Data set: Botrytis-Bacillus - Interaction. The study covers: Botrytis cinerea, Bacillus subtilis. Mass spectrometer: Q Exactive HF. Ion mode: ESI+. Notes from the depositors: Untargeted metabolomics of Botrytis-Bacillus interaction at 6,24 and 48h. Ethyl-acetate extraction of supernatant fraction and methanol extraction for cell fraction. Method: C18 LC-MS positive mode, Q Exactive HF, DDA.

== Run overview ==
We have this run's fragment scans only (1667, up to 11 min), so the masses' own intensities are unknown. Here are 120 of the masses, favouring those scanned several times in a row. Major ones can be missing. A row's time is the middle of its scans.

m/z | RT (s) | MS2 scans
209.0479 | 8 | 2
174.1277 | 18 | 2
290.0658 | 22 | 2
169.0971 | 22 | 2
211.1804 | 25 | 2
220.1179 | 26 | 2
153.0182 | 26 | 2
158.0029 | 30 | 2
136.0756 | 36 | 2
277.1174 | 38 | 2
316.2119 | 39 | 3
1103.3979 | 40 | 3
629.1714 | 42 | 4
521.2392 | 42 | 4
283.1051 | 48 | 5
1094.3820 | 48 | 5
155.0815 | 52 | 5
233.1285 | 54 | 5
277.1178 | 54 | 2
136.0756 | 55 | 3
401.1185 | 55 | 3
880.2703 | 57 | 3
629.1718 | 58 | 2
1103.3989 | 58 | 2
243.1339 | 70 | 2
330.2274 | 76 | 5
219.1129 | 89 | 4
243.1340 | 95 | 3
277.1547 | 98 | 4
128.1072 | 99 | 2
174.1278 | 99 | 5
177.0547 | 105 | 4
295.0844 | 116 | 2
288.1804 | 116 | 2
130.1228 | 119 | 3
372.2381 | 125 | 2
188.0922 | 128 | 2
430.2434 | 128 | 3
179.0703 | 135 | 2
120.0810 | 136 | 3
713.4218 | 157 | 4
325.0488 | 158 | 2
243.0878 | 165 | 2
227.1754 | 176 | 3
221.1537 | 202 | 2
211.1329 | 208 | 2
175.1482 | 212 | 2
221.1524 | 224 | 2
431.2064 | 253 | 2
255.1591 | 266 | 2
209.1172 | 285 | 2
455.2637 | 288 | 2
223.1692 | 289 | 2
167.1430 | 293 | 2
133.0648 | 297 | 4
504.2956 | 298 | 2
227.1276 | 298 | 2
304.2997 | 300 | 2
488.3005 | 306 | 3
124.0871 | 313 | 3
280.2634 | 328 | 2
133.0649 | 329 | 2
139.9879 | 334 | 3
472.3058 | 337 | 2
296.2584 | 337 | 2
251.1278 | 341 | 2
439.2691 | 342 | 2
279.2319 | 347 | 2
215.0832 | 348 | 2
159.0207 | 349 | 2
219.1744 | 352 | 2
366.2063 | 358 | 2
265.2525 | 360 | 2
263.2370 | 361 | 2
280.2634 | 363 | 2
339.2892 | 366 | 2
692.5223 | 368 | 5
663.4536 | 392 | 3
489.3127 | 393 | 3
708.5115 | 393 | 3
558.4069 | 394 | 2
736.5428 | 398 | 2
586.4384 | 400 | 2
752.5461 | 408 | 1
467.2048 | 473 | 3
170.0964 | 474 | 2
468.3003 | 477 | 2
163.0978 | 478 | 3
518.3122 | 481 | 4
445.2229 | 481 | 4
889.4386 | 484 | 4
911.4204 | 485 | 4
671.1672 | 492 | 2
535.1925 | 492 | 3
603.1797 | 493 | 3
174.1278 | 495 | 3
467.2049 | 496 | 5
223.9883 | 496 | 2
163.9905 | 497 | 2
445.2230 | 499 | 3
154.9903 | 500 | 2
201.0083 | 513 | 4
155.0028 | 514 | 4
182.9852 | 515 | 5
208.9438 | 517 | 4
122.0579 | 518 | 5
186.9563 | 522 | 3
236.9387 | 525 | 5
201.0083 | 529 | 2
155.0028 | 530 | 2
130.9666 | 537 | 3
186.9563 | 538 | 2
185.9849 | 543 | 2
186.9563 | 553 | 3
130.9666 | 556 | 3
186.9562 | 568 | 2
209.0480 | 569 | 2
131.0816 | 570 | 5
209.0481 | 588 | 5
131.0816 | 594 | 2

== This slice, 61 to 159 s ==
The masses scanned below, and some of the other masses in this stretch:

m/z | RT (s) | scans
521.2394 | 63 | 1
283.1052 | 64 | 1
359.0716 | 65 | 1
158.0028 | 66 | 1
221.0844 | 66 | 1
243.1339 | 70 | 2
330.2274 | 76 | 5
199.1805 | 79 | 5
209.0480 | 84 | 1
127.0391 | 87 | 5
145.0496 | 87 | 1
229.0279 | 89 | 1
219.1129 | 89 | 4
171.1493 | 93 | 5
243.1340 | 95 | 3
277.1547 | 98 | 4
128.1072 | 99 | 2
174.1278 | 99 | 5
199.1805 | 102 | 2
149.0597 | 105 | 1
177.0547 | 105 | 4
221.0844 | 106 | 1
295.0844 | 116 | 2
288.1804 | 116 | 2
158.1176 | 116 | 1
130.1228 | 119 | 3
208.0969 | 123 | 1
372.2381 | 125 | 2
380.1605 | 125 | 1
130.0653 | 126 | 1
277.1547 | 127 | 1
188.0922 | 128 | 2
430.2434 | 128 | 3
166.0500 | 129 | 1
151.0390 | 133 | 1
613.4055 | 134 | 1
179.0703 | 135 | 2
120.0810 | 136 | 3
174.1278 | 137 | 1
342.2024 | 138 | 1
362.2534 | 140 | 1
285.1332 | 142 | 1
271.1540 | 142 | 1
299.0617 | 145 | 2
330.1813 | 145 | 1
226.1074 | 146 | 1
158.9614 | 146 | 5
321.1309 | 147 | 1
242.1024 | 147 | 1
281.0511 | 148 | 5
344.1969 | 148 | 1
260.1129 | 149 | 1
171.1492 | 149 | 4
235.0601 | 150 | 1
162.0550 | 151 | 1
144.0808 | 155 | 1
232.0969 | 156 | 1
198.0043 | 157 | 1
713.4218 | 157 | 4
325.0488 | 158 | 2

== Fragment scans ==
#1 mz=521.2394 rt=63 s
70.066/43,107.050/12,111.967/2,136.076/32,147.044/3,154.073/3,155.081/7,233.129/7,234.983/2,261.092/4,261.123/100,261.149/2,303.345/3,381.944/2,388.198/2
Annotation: Ion formula C28H33N4O6+; adduct and structure open. Likely class: Carboxylic acids and derivatives.
Peak assignments: 261.123 C14H17N2O3+ | 261.092 C18H13O2+ | 233.129 C13H17N2O2+ | 155.081 C7H11N2O2+ | 136.076 C8H10NO+ | 107.050 C7H7O+ | 70.066 C4H8N+

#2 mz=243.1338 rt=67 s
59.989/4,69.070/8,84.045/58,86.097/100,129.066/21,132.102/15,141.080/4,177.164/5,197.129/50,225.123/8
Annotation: Likely formula C11H18N2O4 ([M+H]+, ion C11H19N2O4+).
Chance of each structure for C11H18N2O4 [M+H]+: 3-(5-butan-2-yl-3,6-dioxopiperazin-2-yl)propanoic acid, CCC(C)C1NC(=O)C(CCC(=O)O)NC1=O (7%) | PyroglutamylIsoleucine, CCC(C)C(NC(=O)C1CCC(=O)N1)C(=O)O (6%) | Pyroglutamylleucine, CC(C)CC(NC(=O)C1CCC(=O)N1)C(=O)O (5%) | none of these (82%)
Peak assignments: 225.123 C11H17N2O3+ (loss of H2O) | 197.129 C10H17N2O2+ (loss of CH2O2) | 132.102 C6H14NO2+ (loss of C5H5NO2) | 129.066 C5H9N2O2+ (loss of C6H10O2) | 86.097 C5H12N+ (loss of C6H7NO4) | 84.045 C4H6NO+ (loss of C7H13NO3) | 69.070 C5H9+ (loss of C6H10N2O4)

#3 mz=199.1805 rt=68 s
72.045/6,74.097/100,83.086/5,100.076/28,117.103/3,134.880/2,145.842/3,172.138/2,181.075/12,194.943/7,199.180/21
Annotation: Likely formula C11H22N2O ([M+H]+, ion C11H23N2O+).
Chance of each structure for C11H22N2O [M+H]+: 3-cyclohexyl-1,1-diethylurea, CCN(CC)C(=O)NC1CCCCC1 (27%) | none of these (73%)
Peak assignments: 199.180 precursor | 100.076 C5H10NO+ (loss of C6H13N) | 83.086 C6H11+ (loss of C5H12N2O) | 74.097 C4H12N+ (loss of C7H11NO) | 72.045 C3H6NO+ (loss of C8H17N)

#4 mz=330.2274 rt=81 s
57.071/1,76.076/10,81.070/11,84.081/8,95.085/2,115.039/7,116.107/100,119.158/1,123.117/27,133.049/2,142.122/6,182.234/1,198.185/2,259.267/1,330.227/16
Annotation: Likely formula C17H31NO5 ([M+H]+, ion C17H32NO5+).
Chance of each structure for C17H31NO5 [M+H]+: COCCN1C(C)(C)CC(OC(=O)CCCC(=O)O)CC1(C)C (in silico) (9%) | COCCN1C(C)(C)CC(OC(=O)CCC(=O)OC)CC1(C)C (in silico) (6%) | none of these (85%)
Peak assignments: 330.227 precursor | 142.122 C8H16NO+ (loss of C9H16O4) | 123.117 C9H15+ | 116.107 C6H14NO+ | 115.039 C5H7O3+ | 84.081 C5H10N+ | 81.070 C6H9+ | 76.076 C3H10NO+

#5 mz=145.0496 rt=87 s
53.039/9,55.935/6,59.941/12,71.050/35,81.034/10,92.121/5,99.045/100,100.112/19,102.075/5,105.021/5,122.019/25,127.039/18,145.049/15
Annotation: Ion formula C6H9O4+; adduct and structure open. May be an in-source fragment.
Peak assignments: 145.049 precursor | 127.039 C6H7O3+ (loss of H2O) | 99.045 C5H7O2+ (loss of CH2O2) | 81.034 C5H5O+ (loss of CH2O2 + H2O) | 71.050 C4H7O+ (loss of C2H2O3) | 53.039 C4H5+ (loss of C2H4O4)

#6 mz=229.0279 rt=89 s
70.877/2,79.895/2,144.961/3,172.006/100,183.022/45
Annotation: Likely formula C8H8N2O4S ([M+H]+, ion C8H9N2O4S+).
Peak assignments: 183.022 C7H7N2O2S+ (loss of CH2O2) | 172.006 C6H6NO3S+ (loss of C2H3NO)

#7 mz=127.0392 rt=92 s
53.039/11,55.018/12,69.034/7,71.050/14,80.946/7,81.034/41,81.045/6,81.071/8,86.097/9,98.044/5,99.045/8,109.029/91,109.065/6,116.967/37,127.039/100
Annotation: Ion formula C6H7O3+; adduct and structure open.
Peak assignments: 127.039 precursor | 109.029 C6H5O2+ (loss of H2O) | 99.045 C5H7O2+ (loss of CO) | 81.034 C5H5O+ (loss of CH2O2) | 71.050 C4H7O+ (loss of C2O2) | 69.034 C4H5O+ (loss of C2H2O2) | 55.018 C3H3O+ (loss of C3H4O2) | 53.039 C4H5+ (loss of C2H2O3)

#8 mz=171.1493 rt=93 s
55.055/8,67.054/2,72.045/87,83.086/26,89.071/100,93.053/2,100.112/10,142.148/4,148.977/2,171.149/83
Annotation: Likely formula C9H18N2O ([M+H]+, ion C9H19N2O+).
Chance of each structure for C9H18N2O [M+H]+: 3-Cyclohexyl-1,1-dimethylurea, CN(C)C(=O)NC1CCCCC1 (28%) | none of these (72%)
Peak assignments: 171.149 precursor | 100.112 C6H14N+ (loss of C3H5NO) | 89.071 C3H9N2O+ (loss of C6H10) | 83.086 C6H11+ (loss of C3H8N2O) | 72.045 C3H6NO+ (loss of C6H13N) | 55.055 C4H7+ (loss of C5H12N2O)

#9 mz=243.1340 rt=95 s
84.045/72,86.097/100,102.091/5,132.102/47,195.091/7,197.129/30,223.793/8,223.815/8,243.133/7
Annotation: Ion formula C11H19N2O4+; adduct and structure open. Likely class: Carboxylic acids and derivatives.
Peak assignments: 243.133 precursor | 197.129 C10H17N2O2+ (loss of CH2O2) | 132.102 C6H14NO2+ (loss of C5H5NO2) | 102.091 C5H12NO+ (loss of C6H7NO3) | 86.097 C5H12N+ (loss of C6H7NO4) | 84.045 C4H6NO+ (loss of C7H13NO3)

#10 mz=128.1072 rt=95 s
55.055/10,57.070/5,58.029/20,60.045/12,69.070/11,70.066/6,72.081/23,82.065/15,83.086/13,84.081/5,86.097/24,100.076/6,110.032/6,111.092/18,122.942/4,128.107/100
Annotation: Ion formula C7H14NO+; adduct and structure open.
Peak assignments: 128.107 precursor | 100.076 C5H10NO+ (loss of C2H4) | 86.097 C5H12N+ (loss of C2H2O) | 84.081 C5H10N+ (loss of C2H4O) | 83.086 C6H11+ (loss of CH3NO) | 82.065 C5H8N+ (loss of C2H6O) | 72.081 C4H10N+ (loss of C3H4O) | 70.066 C4H8N+ (loss of C3H6O) | 69.070 C5H9+ (loss of C2H5NO) | 60.045 C2H6NO+ (loss of C5H8) | 58.029 C2H4NO+ (loss of C5H10) | 57.070 C4H9+ (loss of C3H5NO) | 55.055 C4H7+ (loss of C3H7NO)

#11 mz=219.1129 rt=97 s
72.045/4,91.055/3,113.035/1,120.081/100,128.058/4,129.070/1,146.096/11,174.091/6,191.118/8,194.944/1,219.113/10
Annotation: Ion formula C12H15N2O2+; adduct and structure open.
Chance of each structure for C12H14N2O2 [M+H]+: Cyclo(L-Phe-Ala), CC1NC(=O)C(Cc2ccccc2)NC1=O (46%) | none of these (54%)
Peak assignments: 219.113 precursor | 191.118 C11H15N2O+ (loss of CO) | 174.091 C11H12NO+ (loss of CH3NO) | 146.096 C10H12N+ (loss of C2H3NO2) | 120.081 C8H10N+ (loss of C4H5NO2)

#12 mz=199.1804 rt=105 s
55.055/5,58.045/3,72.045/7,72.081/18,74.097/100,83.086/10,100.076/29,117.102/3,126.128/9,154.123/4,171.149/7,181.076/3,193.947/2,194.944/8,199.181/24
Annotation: Likely formula C11H22N2O ([M+H]+, ion C11H23N2O+).
Chance of each structure for C11H22N2O [M+H]+: 3-cyclohexyl-1,1-diethylurea, CCN(CC)C(=O)NC1CCCCC1 (41%) | none of these (59%)
Peak assignments: 199.181 precursor | 171.149 C9H19N2O+ (loss of C2H4) | 154.123 C9H16NO+ (loss of C2H7N) | 126.128 C8H16N+ (loss of C3H7NO) | 100.076 C5H10NO+ (loss of C6H13N) | 83.086 C6H11+ (loss of C5H12N2O) | 74.097 C4H12N+ (loss of C7H11NO) | 72.081 C4H10N+ (loss of C7H13NO) | 72.045 C3H6NO+ (loss of C8H17N) | 55.055 C4H7+ (loss of C7H16N2O)

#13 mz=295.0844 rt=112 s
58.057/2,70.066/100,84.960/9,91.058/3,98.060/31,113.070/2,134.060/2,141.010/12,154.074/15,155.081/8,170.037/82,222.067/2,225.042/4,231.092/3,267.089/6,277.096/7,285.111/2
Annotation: Likely formula C14H15ClN2O3 ([M+H]+, ion C14H16ClN2O3+). Likely class: Carboxylic acids and derivatives.
Chance of each structure for C14H15ClN2O3 [M+H]+: Cyclo(Pro-3-chloro-Tyr), O=C1NC(Cc2ccc(O)c(Cl)c2)C(=O)N2CCCC12 (49%) | none of these (51%)
Peak assignments: 267.089 C13H16ClN2O2+ (loss of CO) | 170.037 C8H9ClNO+ (loss of C6H7NO2) | 155.081 C7H11N2O2+ (loss of C7H5ClO) | 154.074 C7H10N2O2+• | 141.010 C7H6ClO+ (loss of C7H10N2O2) | 98.060 C5H8NO+ (loss of C9H8ClNO2) | 70.066 C4H8N+

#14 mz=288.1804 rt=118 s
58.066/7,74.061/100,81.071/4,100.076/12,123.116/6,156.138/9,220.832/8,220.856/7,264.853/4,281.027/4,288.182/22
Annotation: Likely formula C14H25NO5 ([M+H]+, ion C14H26NO5+).
Chance of each structure for C14H25NO5 [M+H]+: COC(=O)CCC(=O)OC1CC(C)(C)N(O)C(C)(C)C1 (16%) | CC1(C)CC(OC(=O)CCCC(=O)O)CC(C)(C)N1O (in silico) (11%) | CC(CC(=O)O)C(=O)OC1CC(C)(C)N(O)C(C)(C)C1 (4%) | none of these (69%)
Peak assignments: 288.182 precursor | 156.138 C9H18NO+ (loss of C5H8O4) | 123.116 C9H15+ (loss of C5H11NO5) | 100.076 C5H10NO+ (loss of C9H16O4) | 74.061 C3H8NO+ | 58.066 C3H8N+

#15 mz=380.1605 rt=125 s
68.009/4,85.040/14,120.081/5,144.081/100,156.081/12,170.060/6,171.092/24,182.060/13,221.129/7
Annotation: Likely formula C21H21N3O4 ([M+H]+, ion C21H22N3O4+).
Chance of each structure for C21H21N3O4 [M+H]+: O=C(O)C(Cc1ccc(O)cc1)NC(=O)C1Cc2c([nH]c3ccccc23)CN1 (in silico) (13%) | none of these (87%)
Peak assignments: 221.129 C12H17N2O2+ (loss of C9H5NO2) | 182.060 C12H8NO+ (loss of C9H14N2O3) | 171.092 C11H11N2+ | 170.060 C11H8NO+ | 156.081 C11H10N+ | 144.081 C10H10N+ | 120.081 C8H10N+ | 85.040 C3H5N2O+

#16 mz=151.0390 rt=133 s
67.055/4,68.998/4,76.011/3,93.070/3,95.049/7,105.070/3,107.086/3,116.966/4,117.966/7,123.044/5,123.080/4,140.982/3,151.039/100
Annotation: Ion formula C8H7O3+; adduct and structure open.

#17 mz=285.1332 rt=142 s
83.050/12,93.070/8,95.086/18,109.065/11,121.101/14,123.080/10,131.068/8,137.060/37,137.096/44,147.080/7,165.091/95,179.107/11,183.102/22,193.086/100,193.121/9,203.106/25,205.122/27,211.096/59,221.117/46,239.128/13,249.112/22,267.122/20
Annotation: Likely formula C14H20O6 ([M+H]+, ion C14H21O6+).
Peak assignments: 249.112 C14H17O4+ (loss of 2 H2O) | 239.128 C13H19O4+ (loss of CH2O2) | 221.117 C13H17O3+ (loss of CH2O2 + H2O) | 211.096 C11H15O4+ (loss of C3H6O2) | 205.122 C13H17O2+ (loss of CH4O4) | 193.086 C11H13O3+ (loss of C3H8O3) | 183.102 C10H15O3+ (loss of C4H6O3) | 179.107 C11H15O2+ (loss of C3H6O4) | 165.091 C10H13O2+ (loss of C4H8O4) | 147.080 C10H11O+ (loss of C4H10O5) | 137.096 C9H13O+ (loss of C5H8O5) | 137.060 C8H9O2+ (loss of C6H12O4) | 123.080 C8H11O+ (loss of C6H10O5) | 121.101 C9H13+ (loss of C5H8O6) | 109.065 C7H9O+ (loss of C7H12O5) | 95.086 C7H11+ (loss of C7H10O6) | 93.070 C7H9+ (loss of C7H12O6) | 83.050 C5H7O+

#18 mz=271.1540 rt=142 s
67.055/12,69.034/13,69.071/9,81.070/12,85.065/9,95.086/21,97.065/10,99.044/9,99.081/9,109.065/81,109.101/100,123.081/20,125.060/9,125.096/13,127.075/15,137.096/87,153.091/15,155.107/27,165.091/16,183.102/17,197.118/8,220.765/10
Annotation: Ion formula C14H23O5+; adduct and structure open.
Peak assignments: 197.118 C11H17O3+ (loss of C3H6O2) | 183.102 C10H15O3+ (loss of C4H8O2) | 165.091 C10H13O2+ (loss of C4H10O3) | 155.107 C9H15O2+ (loss of C5H8O3) | 153.091 C9H13O2+ (loss of C5H10O3) | 137.096 C9H13O+ (loss of C5H10O4) | 127.075 C7H11O2+ (loss of C7H12O3) | 125.096 C8H13O+ (loss of C6H10O4) | 125.060 C7H9O2+ (loss of C7H14O3) | 123.081 C8H11O+ (loss of C6H12O4) | 109.101 C8H13+ (loss of C6H10O5) | 109.065 C7H9O+ (loss of C7H14O4) | 99.081 C6H11O+ (loss of C8H12O4) | 99.044 C5H7O2+ (loss of C9H16O3) | 97.065 C6H9O+ (loss of C8H14O4) | 95.086 C7H11+ (loss of C7H12O5) | 85.065 C5H9O+ (loss of C9H14O4) | 81.070 C6H9+ (loss of C8H14O5) | 69.071 C5H9+ | 69.034 C4H5O+ | 67.055 C5H7+

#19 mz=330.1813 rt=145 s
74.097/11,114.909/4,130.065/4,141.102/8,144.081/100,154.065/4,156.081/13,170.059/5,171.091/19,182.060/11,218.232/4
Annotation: Likely formula C18H23N3O3 ([M+H]+, ion C18H24N3O3+). Likely class: Carboxylic acids and derivatives.
Chance of each structure for C18H23N3O3 [M+H]+: CC(C)CC(NC(=O)C1Cc2c([nH]c3ccccc23)CN1)C(=O)O (in silico) (10%) | CCC(C)C(NC(=O)C1Cc2c([nH]c3ccccc23)CN1)C(=O)O (in silico) (3%) | none of these (87%)
Peak assignments: 182.060 C12H8NO+ (loss of C6H16N2O2) | 170.059 C11H8NO+ (loss of C7H16N2O2) | 156.081 C11H10N+ (loss of C7H14N2O3) | 154.065 C11H8N+ (loss of C7H16N2O3) | 144.081 C10H10N+ (loss of C8H14N2O3) | 141.102 C7H13N2O+ (loss of C11H11NO2) | 130.065 C9H8N+ | 74.097 C4H12N+

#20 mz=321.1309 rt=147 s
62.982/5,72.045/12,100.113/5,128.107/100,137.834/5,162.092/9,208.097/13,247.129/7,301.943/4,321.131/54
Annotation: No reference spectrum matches. Formula: undetermined. Fragments with one fitting formula: 128.107 C7H14NO+.

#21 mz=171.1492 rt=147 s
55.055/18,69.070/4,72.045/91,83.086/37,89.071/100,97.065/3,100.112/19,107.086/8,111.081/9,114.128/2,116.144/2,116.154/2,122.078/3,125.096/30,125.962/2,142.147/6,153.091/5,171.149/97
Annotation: Tentatively 3-Cyclohexyl-1,1-dimethylurea, CN(C)C(=O)NC1CCCCC1 or a related isomer (C9H18N2O, [M+H]+).
Chance of each structure for C9H18N2O [M+H]+: 3-Cyclohexyl-1,1-dimethylurea, CN(C)C(=O)NC1CCCCC1 (32%) | none of these (68%)
Peak assignments: 171.149 precursor | 125.096 C8H13O+ (loss of CH6N2) | 111.081 C7H11O+ (loss of C2H8N2) | 107.086 C8H11+ | 100.112 C6H14N+ (loss of C3H5NO) | 89.071 C3H9N2O+ (loss of C6H10) | 83.086 C6H11+ (loss of C3H8N2O) | 72.045 C3H6NO+ (loss of C6H13N) | 55.055 C4H7+ (loss of C5H12N2O)

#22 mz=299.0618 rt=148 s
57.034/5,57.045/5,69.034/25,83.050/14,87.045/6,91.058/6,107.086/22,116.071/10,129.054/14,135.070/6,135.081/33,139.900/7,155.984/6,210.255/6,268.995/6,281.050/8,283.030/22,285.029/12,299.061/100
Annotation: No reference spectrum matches. Formula: undetermined. Fragments with one fitting formula: 87.045 C4H7O2+, 69.034 C4H5O+, 57.045 C2H5N2+.

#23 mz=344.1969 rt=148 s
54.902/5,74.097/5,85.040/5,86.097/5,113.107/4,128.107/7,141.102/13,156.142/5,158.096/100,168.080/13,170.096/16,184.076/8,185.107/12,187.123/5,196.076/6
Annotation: Likely formula C19H25N3O3 ([M+H]+, ion C19H26N3O3+).
Chance of each structure for C19H25N3O3 [M+H]+: CCC(C)C(NC(=O)C1Cc2c([nH]c3ccccc23)C(C)N1)C(=O)O (in silico) (11%) | CC(C)CC(NC(=O)C1Cc2c([nH]c3ccccc23)C(C)N1)C(=O)O (in silico) (3%) | none of these (86%)
Peak assignments: 196.076 C13H10NO+ (loss of C6H16N2O2) | 187.123 C12H15N2+ (loss of C7H11NO3) | 185.107 C12H13N2+ (loss of C7H13NO3) | 184.076 C12H10NO+ (loss of C7H16N2O2) | 170.096 C12H12N+ (loss of C7H14N2O3) | 168.080 C12H10N+ (loss of C7H16N2O3) | 158.096 C11H12N+ (loss of C8H14N2O3) | 141.102 C7H13N2O+ | 128.107 C7H14NO+ | 113.107 C6H13N2+ | 86.097 C5H12N+ | 85.040 C3H5N2O+ | 74.097 C4H12N+

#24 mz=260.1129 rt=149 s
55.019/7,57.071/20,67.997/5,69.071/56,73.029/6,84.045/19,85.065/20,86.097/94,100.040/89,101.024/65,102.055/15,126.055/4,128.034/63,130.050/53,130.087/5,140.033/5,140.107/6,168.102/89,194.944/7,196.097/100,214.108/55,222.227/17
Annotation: Likely formula C11H17NO6 ([M+H]+, ion C11H18NO6+).
Chance of each structure for C11H17NO6 [M+H]+: CCC(C)C(NC(=O)C(=O)CCC(=O)O)C(=O)O (in silico) (19%) | none of these (81%)
Peak assignments: 214.108 C10H16NO4+ (loss of CH2O2) | 196.097 C10H14NO3+ (loss of CH2O2 + H2O) | 168.102 C9H14NO2+ (loss of C2H4O4) | 140.107 C8H14NO+ (loss of C3H4O5) | 130.087 C6H12NO2+ (loss of C5H6O4) | 130.050 C5H8NO3+ (loss of C6H10O3) | 128.034 C5H6NO3+ (loss of C6H12O3) | 126.055 C6H8NO2+ (loss of C5H10O4) | 102.055 C4H8NO2+ (loss of C7H10O4) | 101.024 C4H5O3+ (loss of C7H13NO3) | 100.040 C4H6NO2+ (loss of C7H12O4) | 86.097 C5H12N+ (loss of C6H6O6) | 85.065 C5H9O+ (loss of C6H9NO5) | 84.045 C4H6NO+ (loss of C7H12O5) | 73.029 C3H5O2+ (loss of C8H13NO4) | 69.071 C5H9+ (loss of C6H9NO6) | 57.071 C4H9+ | 55.019 C3H3O+

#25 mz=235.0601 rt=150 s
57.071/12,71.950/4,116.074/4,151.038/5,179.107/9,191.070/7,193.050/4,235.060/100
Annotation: Tentative composition C12H11O5+.

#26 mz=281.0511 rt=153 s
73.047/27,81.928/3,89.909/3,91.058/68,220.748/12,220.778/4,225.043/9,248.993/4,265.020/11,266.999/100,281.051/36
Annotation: Likely siloxane background ion.

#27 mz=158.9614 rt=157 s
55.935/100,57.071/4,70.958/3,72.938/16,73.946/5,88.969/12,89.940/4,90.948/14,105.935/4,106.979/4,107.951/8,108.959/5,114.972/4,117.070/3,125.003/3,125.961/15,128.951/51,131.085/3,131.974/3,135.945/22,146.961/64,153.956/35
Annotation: Likely salt cluster ion.

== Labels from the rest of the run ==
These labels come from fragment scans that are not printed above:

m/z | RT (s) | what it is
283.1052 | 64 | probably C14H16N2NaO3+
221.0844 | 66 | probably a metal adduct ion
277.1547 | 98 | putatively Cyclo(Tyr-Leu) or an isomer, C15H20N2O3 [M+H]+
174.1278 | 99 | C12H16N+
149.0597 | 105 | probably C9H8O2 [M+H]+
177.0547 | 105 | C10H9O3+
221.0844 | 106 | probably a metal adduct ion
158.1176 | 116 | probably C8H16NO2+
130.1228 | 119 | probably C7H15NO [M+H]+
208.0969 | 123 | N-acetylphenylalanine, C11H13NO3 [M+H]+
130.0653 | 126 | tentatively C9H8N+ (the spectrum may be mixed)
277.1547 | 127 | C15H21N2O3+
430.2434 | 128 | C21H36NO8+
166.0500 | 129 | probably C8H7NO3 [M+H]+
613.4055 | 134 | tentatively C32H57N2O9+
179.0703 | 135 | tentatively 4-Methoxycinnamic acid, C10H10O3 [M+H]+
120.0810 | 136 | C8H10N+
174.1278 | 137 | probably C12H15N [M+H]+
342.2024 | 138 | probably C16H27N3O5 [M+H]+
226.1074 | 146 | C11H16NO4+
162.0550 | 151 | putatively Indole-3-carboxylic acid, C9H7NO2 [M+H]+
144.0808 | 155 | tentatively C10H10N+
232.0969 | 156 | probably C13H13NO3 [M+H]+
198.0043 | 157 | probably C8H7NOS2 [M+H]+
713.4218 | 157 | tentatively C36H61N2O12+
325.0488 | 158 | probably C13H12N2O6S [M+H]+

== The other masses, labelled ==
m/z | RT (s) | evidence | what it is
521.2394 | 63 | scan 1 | C28H33N4O6+
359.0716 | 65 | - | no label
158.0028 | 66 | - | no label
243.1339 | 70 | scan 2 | probably C11H18N2O4 [M+H]+
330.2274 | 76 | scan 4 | probably C17H31NO5 [M+H]+
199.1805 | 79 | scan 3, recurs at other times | probably C11H22N2O [M+H]+ (perhaps background, or a peak's tail)
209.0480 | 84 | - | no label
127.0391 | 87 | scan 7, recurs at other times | C6H7O3+ (perhaps background, or a peak's tail)
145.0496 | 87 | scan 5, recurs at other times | C6H9O4+ (perhaps background, or a peak's tail)
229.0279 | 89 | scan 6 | probably C8H8N2O4S [M+H]+
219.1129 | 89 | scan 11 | C12H15N2O2+
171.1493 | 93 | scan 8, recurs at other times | probably C9H18N2O [M+H]+ (perhaps background, or a peak's tail)
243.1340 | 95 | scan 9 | C11H19N2O4+
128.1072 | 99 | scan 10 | C7H14NO+
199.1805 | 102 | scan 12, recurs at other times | probably C11H22N2O [M+H]+ (perhaps background, or a peak's tail)
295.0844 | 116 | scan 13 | probably C14H15ClN2O3 [M+H]+
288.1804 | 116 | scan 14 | probably C14H25NO5 [M+H]+
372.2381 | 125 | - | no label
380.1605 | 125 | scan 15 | probably C21H21N3O4 [M+H]+
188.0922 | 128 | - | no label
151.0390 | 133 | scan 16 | probably C8H7O3+
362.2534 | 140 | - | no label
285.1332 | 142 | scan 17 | probably C14H20O6 [M+H]+
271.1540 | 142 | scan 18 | C14H23O5+
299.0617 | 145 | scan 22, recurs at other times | no label (perhaps background, or a peak's tail)
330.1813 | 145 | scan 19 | probably C18H23N3O3 [M+H]+
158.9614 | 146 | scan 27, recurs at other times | probably a salt cluster ion (perhaps background, or a peak's tail)
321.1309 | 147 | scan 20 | no label
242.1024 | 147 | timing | probably [M+H-H2O]+ of the molecule that gives 260.1129 (C11H17NO6)
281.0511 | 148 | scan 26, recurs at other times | probably a siloxane background ion (perhaps background, or a peak's tail)
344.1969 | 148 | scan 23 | probably C19H25N3O3 [M+H]+
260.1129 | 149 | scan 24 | probably C11H17NO6 [M+H]+
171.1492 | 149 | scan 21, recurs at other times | tentatively 3-Cyclohexyl-1,1-dimethylurea or an isomer, C9H18N2O [M+H]+ (perhaps background, or a peak's tail)
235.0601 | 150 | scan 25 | tentatively C12H11O5+

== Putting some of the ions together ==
- At 149 s, 2 masses probably come from one molecule, C11H17NO6: 260.1129 [M+H]+ and 242.1024 [M+H-H2O]+.